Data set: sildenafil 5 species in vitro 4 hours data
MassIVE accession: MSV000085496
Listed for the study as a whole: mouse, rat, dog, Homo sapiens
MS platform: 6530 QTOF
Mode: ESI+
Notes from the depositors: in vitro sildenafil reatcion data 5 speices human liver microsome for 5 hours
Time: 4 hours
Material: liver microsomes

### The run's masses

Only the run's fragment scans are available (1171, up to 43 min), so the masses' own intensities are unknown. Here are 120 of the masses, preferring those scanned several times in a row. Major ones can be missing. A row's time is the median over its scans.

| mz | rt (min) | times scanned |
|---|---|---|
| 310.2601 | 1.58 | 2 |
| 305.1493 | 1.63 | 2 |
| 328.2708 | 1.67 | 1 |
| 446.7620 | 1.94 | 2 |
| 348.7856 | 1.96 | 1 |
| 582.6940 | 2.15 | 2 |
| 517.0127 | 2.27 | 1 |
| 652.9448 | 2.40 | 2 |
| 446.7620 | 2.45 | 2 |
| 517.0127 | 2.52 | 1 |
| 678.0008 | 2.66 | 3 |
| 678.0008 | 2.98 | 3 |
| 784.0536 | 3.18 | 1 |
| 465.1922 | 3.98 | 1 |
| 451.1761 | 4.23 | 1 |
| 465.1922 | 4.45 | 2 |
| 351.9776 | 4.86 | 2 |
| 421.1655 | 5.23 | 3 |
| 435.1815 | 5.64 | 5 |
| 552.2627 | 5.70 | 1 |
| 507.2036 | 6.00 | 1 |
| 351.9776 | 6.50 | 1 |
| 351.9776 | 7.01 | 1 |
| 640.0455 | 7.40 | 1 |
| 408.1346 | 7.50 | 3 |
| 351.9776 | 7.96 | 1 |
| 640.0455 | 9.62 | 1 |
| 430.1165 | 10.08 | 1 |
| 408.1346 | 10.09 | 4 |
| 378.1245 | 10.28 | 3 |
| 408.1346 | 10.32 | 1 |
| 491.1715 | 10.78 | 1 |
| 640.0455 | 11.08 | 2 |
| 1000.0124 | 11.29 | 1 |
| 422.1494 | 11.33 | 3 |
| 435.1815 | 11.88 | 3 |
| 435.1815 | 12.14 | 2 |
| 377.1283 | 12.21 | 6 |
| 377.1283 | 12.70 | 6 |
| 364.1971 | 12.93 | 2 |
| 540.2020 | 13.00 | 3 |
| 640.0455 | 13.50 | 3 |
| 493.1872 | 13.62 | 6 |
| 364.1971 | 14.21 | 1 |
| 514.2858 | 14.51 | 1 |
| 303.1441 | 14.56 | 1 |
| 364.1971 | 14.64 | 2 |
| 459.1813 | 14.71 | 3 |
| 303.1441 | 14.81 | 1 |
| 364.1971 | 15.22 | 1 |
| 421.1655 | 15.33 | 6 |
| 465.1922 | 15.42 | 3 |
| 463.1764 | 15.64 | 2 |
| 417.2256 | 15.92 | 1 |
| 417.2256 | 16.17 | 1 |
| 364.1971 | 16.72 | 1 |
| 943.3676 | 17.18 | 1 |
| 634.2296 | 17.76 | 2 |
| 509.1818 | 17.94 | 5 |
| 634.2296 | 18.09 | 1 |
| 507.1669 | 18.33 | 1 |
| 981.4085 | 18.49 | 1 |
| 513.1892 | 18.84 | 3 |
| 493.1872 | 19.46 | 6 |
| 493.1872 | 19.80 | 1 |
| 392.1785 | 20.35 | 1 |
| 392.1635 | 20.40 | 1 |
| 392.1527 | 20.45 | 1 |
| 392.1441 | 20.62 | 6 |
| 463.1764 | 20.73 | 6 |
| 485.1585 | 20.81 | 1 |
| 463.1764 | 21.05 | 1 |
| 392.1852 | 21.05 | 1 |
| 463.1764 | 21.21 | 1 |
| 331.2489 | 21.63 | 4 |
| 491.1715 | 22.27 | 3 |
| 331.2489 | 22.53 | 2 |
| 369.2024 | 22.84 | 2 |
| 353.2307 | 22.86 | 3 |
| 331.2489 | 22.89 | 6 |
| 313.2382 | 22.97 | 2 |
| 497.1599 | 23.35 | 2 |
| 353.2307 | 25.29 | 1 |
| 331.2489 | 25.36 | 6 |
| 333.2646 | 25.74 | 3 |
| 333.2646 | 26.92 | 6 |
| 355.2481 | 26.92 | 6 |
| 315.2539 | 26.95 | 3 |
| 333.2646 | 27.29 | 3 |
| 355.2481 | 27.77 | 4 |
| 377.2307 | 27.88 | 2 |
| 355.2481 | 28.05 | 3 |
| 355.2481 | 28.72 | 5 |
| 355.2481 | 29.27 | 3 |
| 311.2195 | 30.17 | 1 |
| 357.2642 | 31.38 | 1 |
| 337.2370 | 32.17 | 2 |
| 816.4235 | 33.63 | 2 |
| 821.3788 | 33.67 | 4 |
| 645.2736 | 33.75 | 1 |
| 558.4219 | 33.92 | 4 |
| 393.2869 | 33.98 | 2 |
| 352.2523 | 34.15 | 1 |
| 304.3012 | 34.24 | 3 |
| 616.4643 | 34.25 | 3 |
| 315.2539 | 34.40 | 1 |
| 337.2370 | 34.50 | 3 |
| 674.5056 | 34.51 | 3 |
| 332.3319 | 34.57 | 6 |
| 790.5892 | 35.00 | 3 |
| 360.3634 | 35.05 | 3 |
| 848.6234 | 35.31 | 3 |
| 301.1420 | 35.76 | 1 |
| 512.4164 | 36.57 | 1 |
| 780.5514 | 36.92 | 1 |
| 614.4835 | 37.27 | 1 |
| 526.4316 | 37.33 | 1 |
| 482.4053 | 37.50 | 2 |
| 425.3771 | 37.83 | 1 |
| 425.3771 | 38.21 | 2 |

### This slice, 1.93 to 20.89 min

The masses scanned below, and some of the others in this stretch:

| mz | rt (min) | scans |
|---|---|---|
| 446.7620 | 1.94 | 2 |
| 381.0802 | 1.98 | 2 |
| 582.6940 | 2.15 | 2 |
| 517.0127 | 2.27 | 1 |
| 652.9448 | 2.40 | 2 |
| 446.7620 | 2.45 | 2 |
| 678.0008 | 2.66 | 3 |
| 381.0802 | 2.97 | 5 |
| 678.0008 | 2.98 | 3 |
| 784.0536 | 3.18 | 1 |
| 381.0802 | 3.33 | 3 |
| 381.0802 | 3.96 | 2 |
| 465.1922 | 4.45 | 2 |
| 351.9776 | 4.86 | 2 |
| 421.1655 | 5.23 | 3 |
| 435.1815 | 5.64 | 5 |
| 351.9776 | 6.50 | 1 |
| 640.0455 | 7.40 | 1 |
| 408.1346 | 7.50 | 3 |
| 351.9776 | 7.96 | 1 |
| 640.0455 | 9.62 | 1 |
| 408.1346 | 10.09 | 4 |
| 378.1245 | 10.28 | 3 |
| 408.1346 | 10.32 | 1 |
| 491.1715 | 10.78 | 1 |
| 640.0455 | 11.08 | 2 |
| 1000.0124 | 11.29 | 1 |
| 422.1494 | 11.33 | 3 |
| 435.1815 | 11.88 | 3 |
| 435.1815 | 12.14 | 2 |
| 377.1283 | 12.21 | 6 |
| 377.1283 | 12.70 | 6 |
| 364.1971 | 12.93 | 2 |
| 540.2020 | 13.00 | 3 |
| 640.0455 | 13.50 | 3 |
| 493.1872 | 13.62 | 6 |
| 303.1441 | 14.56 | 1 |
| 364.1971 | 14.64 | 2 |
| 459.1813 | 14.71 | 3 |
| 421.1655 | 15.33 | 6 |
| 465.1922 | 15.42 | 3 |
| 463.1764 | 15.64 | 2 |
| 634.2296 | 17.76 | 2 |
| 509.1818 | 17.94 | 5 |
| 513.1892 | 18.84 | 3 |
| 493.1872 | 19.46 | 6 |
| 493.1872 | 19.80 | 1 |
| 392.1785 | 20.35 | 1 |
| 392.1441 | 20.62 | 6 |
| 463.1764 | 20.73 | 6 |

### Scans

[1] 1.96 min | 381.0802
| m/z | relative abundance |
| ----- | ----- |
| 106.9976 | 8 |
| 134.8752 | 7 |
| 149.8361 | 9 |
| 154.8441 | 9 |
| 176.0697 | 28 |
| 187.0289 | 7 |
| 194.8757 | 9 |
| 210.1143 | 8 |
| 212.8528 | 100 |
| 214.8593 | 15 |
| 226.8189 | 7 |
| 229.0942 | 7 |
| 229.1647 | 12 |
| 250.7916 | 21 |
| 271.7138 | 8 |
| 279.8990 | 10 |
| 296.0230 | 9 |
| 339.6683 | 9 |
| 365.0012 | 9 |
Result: Reads as inorganic or metal-containing ion.

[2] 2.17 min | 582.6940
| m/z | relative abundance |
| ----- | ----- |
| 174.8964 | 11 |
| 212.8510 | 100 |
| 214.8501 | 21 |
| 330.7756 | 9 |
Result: Reads as inorganic or metal-containing ion.

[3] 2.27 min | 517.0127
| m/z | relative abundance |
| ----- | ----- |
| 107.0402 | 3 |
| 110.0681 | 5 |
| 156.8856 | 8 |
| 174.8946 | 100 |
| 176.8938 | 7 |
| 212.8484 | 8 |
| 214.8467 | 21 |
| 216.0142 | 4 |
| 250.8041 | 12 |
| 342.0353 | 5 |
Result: Reads as inorganic or metal-containing ion.

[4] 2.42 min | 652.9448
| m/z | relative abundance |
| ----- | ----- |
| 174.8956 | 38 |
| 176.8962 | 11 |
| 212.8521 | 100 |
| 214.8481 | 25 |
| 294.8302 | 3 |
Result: Reads as inorganic or metal-containing ion.

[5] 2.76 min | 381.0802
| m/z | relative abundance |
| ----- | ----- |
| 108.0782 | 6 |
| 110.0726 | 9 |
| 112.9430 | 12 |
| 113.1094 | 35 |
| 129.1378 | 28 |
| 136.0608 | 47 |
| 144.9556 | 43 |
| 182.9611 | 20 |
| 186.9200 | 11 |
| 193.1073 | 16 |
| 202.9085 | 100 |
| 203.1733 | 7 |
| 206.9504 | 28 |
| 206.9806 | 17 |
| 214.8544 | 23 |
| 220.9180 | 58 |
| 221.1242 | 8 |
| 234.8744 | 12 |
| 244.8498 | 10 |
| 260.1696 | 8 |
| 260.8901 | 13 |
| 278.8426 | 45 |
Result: Reads as inorganic or metal-containing ion.

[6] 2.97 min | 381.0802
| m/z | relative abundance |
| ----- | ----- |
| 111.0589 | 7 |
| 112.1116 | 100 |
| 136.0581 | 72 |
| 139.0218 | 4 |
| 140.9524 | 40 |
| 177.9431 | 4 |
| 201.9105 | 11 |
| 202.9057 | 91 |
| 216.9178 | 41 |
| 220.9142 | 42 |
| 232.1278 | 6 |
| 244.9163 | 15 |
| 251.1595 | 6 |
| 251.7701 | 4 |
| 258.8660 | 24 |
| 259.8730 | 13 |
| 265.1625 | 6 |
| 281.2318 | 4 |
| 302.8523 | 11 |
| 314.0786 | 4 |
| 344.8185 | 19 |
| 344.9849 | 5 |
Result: Reads as inorganic or metal-containing ion.

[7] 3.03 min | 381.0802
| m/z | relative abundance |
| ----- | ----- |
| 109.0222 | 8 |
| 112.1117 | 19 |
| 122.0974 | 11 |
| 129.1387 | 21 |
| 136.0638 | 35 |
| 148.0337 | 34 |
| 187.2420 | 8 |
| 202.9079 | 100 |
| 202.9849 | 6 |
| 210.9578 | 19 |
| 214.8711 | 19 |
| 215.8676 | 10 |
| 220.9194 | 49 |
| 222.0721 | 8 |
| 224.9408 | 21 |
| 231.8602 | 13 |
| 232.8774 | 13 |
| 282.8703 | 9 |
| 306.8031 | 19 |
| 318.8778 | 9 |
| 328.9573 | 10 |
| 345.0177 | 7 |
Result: Reads as inorganic or metal-containing ion.

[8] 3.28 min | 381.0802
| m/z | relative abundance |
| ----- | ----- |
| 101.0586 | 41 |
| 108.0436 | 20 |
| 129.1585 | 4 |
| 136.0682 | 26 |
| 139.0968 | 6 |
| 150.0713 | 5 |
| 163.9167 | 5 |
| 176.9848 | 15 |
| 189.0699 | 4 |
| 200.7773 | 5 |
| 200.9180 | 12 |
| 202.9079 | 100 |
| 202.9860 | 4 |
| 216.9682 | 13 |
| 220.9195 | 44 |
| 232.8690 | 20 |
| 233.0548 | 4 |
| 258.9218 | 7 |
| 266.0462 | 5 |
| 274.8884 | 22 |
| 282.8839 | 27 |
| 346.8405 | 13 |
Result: Reads as inorganic or metal-containing ion.

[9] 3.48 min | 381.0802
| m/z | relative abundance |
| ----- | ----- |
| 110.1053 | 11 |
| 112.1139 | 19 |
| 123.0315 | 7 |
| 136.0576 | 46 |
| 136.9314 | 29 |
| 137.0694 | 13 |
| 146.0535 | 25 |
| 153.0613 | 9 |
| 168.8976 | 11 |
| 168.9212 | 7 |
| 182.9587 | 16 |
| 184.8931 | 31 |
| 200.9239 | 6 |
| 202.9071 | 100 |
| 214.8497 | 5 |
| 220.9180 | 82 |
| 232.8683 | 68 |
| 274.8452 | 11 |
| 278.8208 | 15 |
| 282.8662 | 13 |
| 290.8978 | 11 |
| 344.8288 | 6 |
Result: Reads as inorganic or metal-containing ion.

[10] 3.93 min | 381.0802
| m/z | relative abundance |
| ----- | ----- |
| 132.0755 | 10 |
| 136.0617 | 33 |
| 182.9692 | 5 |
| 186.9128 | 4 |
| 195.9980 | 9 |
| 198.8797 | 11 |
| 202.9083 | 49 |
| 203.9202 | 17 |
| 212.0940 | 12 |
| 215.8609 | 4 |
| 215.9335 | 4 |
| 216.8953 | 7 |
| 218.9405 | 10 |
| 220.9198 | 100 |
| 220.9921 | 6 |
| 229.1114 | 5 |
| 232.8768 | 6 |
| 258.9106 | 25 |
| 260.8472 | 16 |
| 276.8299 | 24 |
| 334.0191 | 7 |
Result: Reads as inorganic or metal-containing ion.

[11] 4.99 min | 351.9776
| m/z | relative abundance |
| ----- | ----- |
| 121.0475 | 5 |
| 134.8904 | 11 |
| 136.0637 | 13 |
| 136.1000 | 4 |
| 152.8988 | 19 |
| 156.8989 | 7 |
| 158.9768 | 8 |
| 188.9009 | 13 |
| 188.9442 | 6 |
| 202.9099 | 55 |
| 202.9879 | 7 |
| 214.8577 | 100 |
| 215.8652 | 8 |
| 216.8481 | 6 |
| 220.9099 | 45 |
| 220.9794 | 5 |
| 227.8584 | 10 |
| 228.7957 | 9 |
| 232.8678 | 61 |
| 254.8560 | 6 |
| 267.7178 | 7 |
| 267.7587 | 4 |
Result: Reads as inorganic or metal-containing ion.

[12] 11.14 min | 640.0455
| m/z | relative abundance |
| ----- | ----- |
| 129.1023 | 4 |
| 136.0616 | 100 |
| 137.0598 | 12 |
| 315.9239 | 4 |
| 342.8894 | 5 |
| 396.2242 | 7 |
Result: Ion formula probably C15H25N5O17P3+. This scan alone may not settle the call.
Possible structures for C15H24N5O17P3 [M+H]+ (probability): ADP-ribose 1''-phosphate, Nc1ncnc2c1ncn2C1OC(COP(=O)(O)OP(=O)(O)OCC2OC(OP(=O)(O)O)C(O)C2O)C(O)C1O (0.07); ADP-ribose 2'-phosphate, Nc1ncnc2c1ncn2C1OC(COP(=O)(O)OP(=O)(O)OC2OC(CO)C(O)C2O)C(O)C1OP(=O)(O)O (0.03); other (0.90)

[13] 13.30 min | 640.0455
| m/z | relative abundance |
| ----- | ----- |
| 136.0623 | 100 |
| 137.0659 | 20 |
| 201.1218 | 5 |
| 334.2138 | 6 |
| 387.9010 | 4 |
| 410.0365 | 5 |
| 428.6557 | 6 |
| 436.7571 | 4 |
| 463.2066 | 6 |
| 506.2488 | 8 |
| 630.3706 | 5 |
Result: Ion formula probably C15H25N5O17P3+.
Possible structures for C15H24N5O17P3 [M+H]+ (probability): ADP-ribose 1''-phosphate, Nc1ncnc2c1ncn2C1OC(COP(=O)(O)OP(=O)(O)OCC2OC(OP(=O)(O)O)C(O)C2O)C(O)C1O (0.13); ADP-ribose 2'-phosphate, Nc1ncnc2c1ncn2C1OC(COP(=O)(O)OP(=O)(O)OC2OC(CO)C(O)C2O)C(O)C1OP(=O)(O)O (0.07); Nc1ncnc2c1ncn2C1OC(COP(=O)(O)OP(=O)(O)OCC2OC(O)C(O)C2O)C(O)C1OP(=O)(O)O (0.05); Nc1ncnc2c1ncn2C1OC(COP(=O)(O)OP(=O)(O)OCC(O)C(O)C(O)C=O)C(O)C1OP(=O)(O)O (0.03); Nc1ncnc2c1ncn2C1(C2OC(CO)C(O)C2O)OC(COP(=O)(O)OP(=O)(O)OP(=O)(O)O)C(O)C1O (0.03); other (0.69)
Peak formulas, by exact mass: 136.0623 C5H6N5+

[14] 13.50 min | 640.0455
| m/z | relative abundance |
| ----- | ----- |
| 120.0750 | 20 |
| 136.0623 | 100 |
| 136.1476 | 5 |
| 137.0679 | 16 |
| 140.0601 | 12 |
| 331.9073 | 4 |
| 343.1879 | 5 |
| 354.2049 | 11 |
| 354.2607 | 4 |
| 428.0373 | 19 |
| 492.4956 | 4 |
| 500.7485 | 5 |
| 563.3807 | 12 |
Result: Ion formula probably C15H25N5O17P3+.
Possible structures for C15H24N5O17P3 [M+H]+ (probability): ADP-ribose 2'-phosphate, Nc1ncnc2c1ncn2C1OC(COP(=O)(O)OP(=O)(O)OC2OC(CO)C(O)C2O)C(O)C1OP(=O)(O)O (0.15); ADP-ribose 1''-phosphate, Nc1ncnc2c1ncn2C1OC(COP(=O)(O)OP(=O)(O)OCC2OC(OP(=O)(O)O)C(O)C2O)C(O)C1O (0.08); Nc1ncnc2c1ncn2C1OC(COP(=O)(O)OP(=O)(O)OCC2OC(O)C(O)C2O)C(O)C1OP(=O)(O)O (0.07); Nc1ncnc2c1ncn2C1OC(COP(=O)(O)OP(=O)(O)OCC(O)C(O)C(O)C=O)C(O)C1OP(=O)(O)O (0.05); Nc1ncnc2c1ncn2C1(C2OC(CO)C(O)C2O)OC(COP(=O)(O)OP(=O)(O)OP(=O)(O)O)C(O)C1O (0.03); other (0.62)
Peak formulas, by exact mass: 136.0623 C5H6N5+

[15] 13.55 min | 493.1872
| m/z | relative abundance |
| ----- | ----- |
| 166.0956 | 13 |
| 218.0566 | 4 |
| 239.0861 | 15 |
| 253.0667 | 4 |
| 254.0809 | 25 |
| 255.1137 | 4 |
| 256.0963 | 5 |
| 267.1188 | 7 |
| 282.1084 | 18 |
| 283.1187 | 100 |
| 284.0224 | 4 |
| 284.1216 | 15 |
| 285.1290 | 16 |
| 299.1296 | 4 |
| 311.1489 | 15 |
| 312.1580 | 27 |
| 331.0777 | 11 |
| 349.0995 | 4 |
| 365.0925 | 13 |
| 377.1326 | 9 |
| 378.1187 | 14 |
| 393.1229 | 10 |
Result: Ion formula probably C21H29N6O6S+.
Peak formulas, by exact mass: 254.0809 C7H16N3O5S+; 311.1489 C14H21N3O5+•; 331.0777 C19H13N3OS+•; 365.0925 C15H17N4O5S+

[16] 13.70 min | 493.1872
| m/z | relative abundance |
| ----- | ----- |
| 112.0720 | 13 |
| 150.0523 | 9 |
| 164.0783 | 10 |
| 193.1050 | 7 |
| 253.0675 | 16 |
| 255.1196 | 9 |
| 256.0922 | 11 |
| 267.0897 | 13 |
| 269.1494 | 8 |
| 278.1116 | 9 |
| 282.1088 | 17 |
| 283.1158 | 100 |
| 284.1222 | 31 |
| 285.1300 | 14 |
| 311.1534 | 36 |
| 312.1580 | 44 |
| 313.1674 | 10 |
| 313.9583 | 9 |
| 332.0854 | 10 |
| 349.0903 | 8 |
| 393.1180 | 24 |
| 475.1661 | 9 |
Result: Ion formula probably C21H29N6O6S+.
Peak formulas, by exact mass: 150.0523 C3H8N3O4+; 253.0675 C14H11N3S+•; 282.1088 C12H16N3O5+; 284.1222 C16H18N3S+; 285.1300 C16H19N3S+•; 349.0903 C13H13N6O6+

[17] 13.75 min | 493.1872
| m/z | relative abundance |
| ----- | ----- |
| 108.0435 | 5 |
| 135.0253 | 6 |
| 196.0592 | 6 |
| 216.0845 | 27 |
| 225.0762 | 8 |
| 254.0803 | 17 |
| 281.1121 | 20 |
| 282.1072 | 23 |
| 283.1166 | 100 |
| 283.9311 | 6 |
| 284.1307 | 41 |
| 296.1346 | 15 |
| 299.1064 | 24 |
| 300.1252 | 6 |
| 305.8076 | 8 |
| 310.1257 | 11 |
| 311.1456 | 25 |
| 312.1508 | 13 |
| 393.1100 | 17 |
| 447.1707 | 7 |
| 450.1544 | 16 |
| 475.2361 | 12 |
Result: Ion formula probably C21H29N6O6S+.
Possible structures for C21H28N6O6S [M+H]+ (probability): CCCc1nn(C)c2c(=O)[nH]c(-c3cc(S(=O)(=O)NCCNCC(=O)O)ccc3OCC)nc12 (0.10); CCCc1nc(C)c2c(=O)[nH]c(-c3cc(S(=O)(=O)NCCNCC)ccc3OCC(=O)O)nn12 (in silico) (0.04); other (0.86)
Peak formulas, by exact mass: 216.0845 C13H14NS+; 225.0762 C11H13O5+; 281.1121 C17H17N2S+; 282.1072 C16H16N3S+; 296.1346 C18H20N2S+•; 300.1252 C18H14N5+; 310.1257 C17H18N4S+•; 311.1456 C18H21N3S+•; 312.1508 C13H22N5O2S+

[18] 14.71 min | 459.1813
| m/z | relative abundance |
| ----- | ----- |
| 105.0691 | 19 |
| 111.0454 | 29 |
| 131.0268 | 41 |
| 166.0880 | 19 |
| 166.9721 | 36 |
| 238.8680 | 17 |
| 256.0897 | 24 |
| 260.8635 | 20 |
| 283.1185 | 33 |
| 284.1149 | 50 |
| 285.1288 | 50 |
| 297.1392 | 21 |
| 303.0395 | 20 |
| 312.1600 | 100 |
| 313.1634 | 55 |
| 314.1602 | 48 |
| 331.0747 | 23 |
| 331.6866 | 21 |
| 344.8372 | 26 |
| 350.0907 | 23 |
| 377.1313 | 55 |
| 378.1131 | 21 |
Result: Ion formula probably C21H27N6O4S+.
Possible structures for C21H26N6O4S [M+H]+ (probability): CCCc1nc(C)c2c(=O)[nH]c(-c3cc(S(=O)(=O)N4C=CNCC4)ccc3OCC)nn12 (in silico) (0.16); other (0.84)
Peak formulas, by exact mass: 111.0454 C6H7O2+; 283.1185 C7H19N6O4S+; 284.1149 C14H14N5O2+; 297.1392 C13H21N4O2S+; 331.0747 C14H13N5O3S+•; 377.1313 C20H19N5OS+•

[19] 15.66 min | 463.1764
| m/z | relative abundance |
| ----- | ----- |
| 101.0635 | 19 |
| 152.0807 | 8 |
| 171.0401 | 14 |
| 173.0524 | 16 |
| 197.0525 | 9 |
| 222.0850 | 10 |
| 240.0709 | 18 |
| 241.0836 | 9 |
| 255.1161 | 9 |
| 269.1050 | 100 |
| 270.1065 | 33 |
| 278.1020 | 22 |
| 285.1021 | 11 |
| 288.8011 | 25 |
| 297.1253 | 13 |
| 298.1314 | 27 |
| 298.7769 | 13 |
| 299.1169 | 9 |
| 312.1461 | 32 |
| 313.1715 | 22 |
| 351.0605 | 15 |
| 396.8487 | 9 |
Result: Ion formula probably C20H27N6O5S+. This scan alone may not settle the call.
Possible structures for C20H26N6O5S [M+H]+ (probability): CCCc1nc(C)c2c(=O)[nH]c(-c3cc(S(=O)(=O)N(C)CC(N)=O)ccc3OCC)nn12 (0.08); CCCc1nc(C)c2c(=O)[nH]c(-c3cc(S(=O)(=O)NCCNC=O)ccc3OCC)nn12 (in silico) (0.07); other (0.85)
Peak formulas, by exact mass: 171.0401 C6H7N2O4+; 222.0850 C5H12N5O5+; 278.1020 C12H14N4O4+•; 285.1021 C11H17N4O3S+; 297.1253 C17H17N2O3+; 298.1314 C15H16N5O2+; 312.1461 C16H18N5O2+

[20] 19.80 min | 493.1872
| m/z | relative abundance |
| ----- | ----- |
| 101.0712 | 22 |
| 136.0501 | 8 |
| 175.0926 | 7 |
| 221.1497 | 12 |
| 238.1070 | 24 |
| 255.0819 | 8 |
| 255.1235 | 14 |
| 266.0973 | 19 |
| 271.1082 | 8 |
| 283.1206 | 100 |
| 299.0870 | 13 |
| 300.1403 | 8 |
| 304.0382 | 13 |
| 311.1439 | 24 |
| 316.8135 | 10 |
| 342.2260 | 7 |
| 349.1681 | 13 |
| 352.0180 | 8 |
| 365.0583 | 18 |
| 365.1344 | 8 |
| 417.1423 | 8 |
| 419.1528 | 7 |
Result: Likely formula C21H28N6O6S ([M+H]+, ion C21H29N6O6S+). Class: Benzene and substituted derivatives. This scan alone may not settle the call.
Peak formulas, by exact mass: 101.0712 C4H9N2O+; 221.1497 C9H21N2O4+; 238.1070 C10H14N4O3+•; 283.1206 C15H15N4O2+; 304.0382 C11H8N6O3S+•; 311.1439 C15H23N2O3S+

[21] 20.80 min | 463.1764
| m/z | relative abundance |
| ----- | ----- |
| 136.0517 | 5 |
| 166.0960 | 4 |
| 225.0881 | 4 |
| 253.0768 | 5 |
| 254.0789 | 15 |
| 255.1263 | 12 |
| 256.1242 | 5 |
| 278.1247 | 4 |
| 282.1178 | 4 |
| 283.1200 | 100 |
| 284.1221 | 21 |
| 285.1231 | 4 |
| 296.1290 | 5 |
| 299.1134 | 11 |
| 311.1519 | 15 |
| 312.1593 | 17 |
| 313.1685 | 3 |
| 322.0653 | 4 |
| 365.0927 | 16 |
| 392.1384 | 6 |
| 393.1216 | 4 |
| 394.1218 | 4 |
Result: Ion formula probably C20H27N6O5S+. This scan alone may not settle the call.
Possible structures for C20H26N6O5S [M+H]+ (probability): CCCc1nc(C)c2c(=O)[nH]c(-c3cc(S(=O)(=O)NCCNC=O)ccc3OCC)nn12 (in silico) (0.11); other (0.89)
Peak formulas, by exact mass: 136.0517 C6H6N3O+; 225.0881 C10H13N2O4+; 254.0789 C10H12N3O5+; 256.1242 C10H18N5OS+; 282.1178 C14H20NO3S+; 299.1134 C7H19N6O5S+; 311.1519 C17H19N4O2+; 365.0927 C15H17N4O5S+

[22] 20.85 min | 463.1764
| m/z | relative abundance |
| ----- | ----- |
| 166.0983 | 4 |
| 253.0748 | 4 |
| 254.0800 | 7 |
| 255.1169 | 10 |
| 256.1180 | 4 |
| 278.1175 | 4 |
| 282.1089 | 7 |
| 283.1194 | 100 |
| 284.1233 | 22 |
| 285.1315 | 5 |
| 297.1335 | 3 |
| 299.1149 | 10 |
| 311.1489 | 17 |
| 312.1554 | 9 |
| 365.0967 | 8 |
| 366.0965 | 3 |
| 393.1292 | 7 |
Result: Ion formula probably C20H27N6O5S+. This scan alone may not settle the call.
Possible structures for C20H26N6O5S [M+H]+ (probability): CCCc1nc(C)c2c(=O)[nH]c(-c3cc(S(=O)(=O)NCCNC=O)ccc3OCC)nn12 (in silico) (0.11); other (0.89)
Peak formulas, by exact mass: 255.1169 C12H19N2O2S+; 278.1175 C10H20N3O4S+; 282.1089 C12H16N3O5+; 311.1489 C14H21N3O5+•

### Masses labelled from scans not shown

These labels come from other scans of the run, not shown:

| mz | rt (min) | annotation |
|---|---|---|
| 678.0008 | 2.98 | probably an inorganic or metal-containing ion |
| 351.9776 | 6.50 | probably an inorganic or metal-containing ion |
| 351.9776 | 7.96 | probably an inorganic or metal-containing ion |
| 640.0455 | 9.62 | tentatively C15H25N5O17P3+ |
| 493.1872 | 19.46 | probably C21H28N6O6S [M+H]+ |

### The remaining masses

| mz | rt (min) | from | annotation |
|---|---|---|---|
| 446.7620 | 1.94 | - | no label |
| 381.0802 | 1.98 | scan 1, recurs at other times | probably an inorganic or metal-containing ion (perhaps background, or a peak's tail) |
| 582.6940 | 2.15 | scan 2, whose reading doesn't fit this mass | no label |
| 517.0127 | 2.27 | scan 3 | probably an inorganic or metal-containing ion |
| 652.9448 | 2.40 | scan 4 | probably an inorganic or metal-containing ion |
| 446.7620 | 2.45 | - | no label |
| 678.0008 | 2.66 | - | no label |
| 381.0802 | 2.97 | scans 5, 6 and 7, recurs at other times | probably an inorganic or metal-containing ion (perhaps background, or a peak's tail) |
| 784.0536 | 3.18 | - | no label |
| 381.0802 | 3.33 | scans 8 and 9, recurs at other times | probably an inorganic or metal-containing ion (perhaps background, or a peak's tail) |
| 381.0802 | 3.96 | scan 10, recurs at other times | probably an inorganic or metal-containing ion (perhaps background, or a peak's tail) |
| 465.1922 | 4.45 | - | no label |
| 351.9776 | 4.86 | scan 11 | probably an inorganic or metal-containing ion |
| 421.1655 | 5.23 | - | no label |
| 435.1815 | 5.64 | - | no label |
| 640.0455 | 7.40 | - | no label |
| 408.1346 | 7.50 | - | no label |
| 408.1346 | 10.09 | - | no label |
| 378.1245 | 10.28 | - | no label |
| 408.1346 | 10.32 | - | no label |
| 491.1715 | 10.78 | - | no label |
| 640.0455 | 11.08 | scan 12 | tentatively C15H25N5O17P3+ |
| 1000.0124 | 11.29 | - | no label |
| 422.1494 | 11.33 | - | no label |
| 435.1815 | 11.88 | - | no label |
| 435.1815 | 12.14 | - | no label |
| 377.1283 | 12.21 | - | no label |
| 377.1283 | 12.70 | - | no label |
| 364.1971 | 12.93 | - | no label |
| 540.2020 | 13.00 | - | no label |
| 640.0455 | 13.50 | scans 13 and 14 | tentatively C15H25N5O17P3+ |
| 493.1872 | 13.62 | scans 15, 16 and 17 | tentatively C21H29N6O6S+ |
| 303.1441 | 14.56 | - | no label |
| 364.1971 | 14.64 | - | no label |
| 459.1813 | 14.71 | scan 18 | tentatively C21H27N6O4S+ |
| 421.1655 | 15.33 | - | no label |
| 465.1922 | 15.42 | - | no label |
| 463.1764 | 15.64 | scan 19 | tentatively C20H27N6O5S+ |
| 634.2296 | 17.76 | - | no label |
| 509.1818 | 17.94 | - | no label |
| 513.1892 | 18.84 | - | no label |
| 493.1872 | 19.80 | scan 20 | probably C21H28N6O6S [M+H]+ |
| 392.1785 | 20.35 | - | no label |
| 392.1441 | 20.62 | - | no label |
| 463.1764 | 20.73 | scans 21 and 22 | tentatively C20H27N6O5S+ |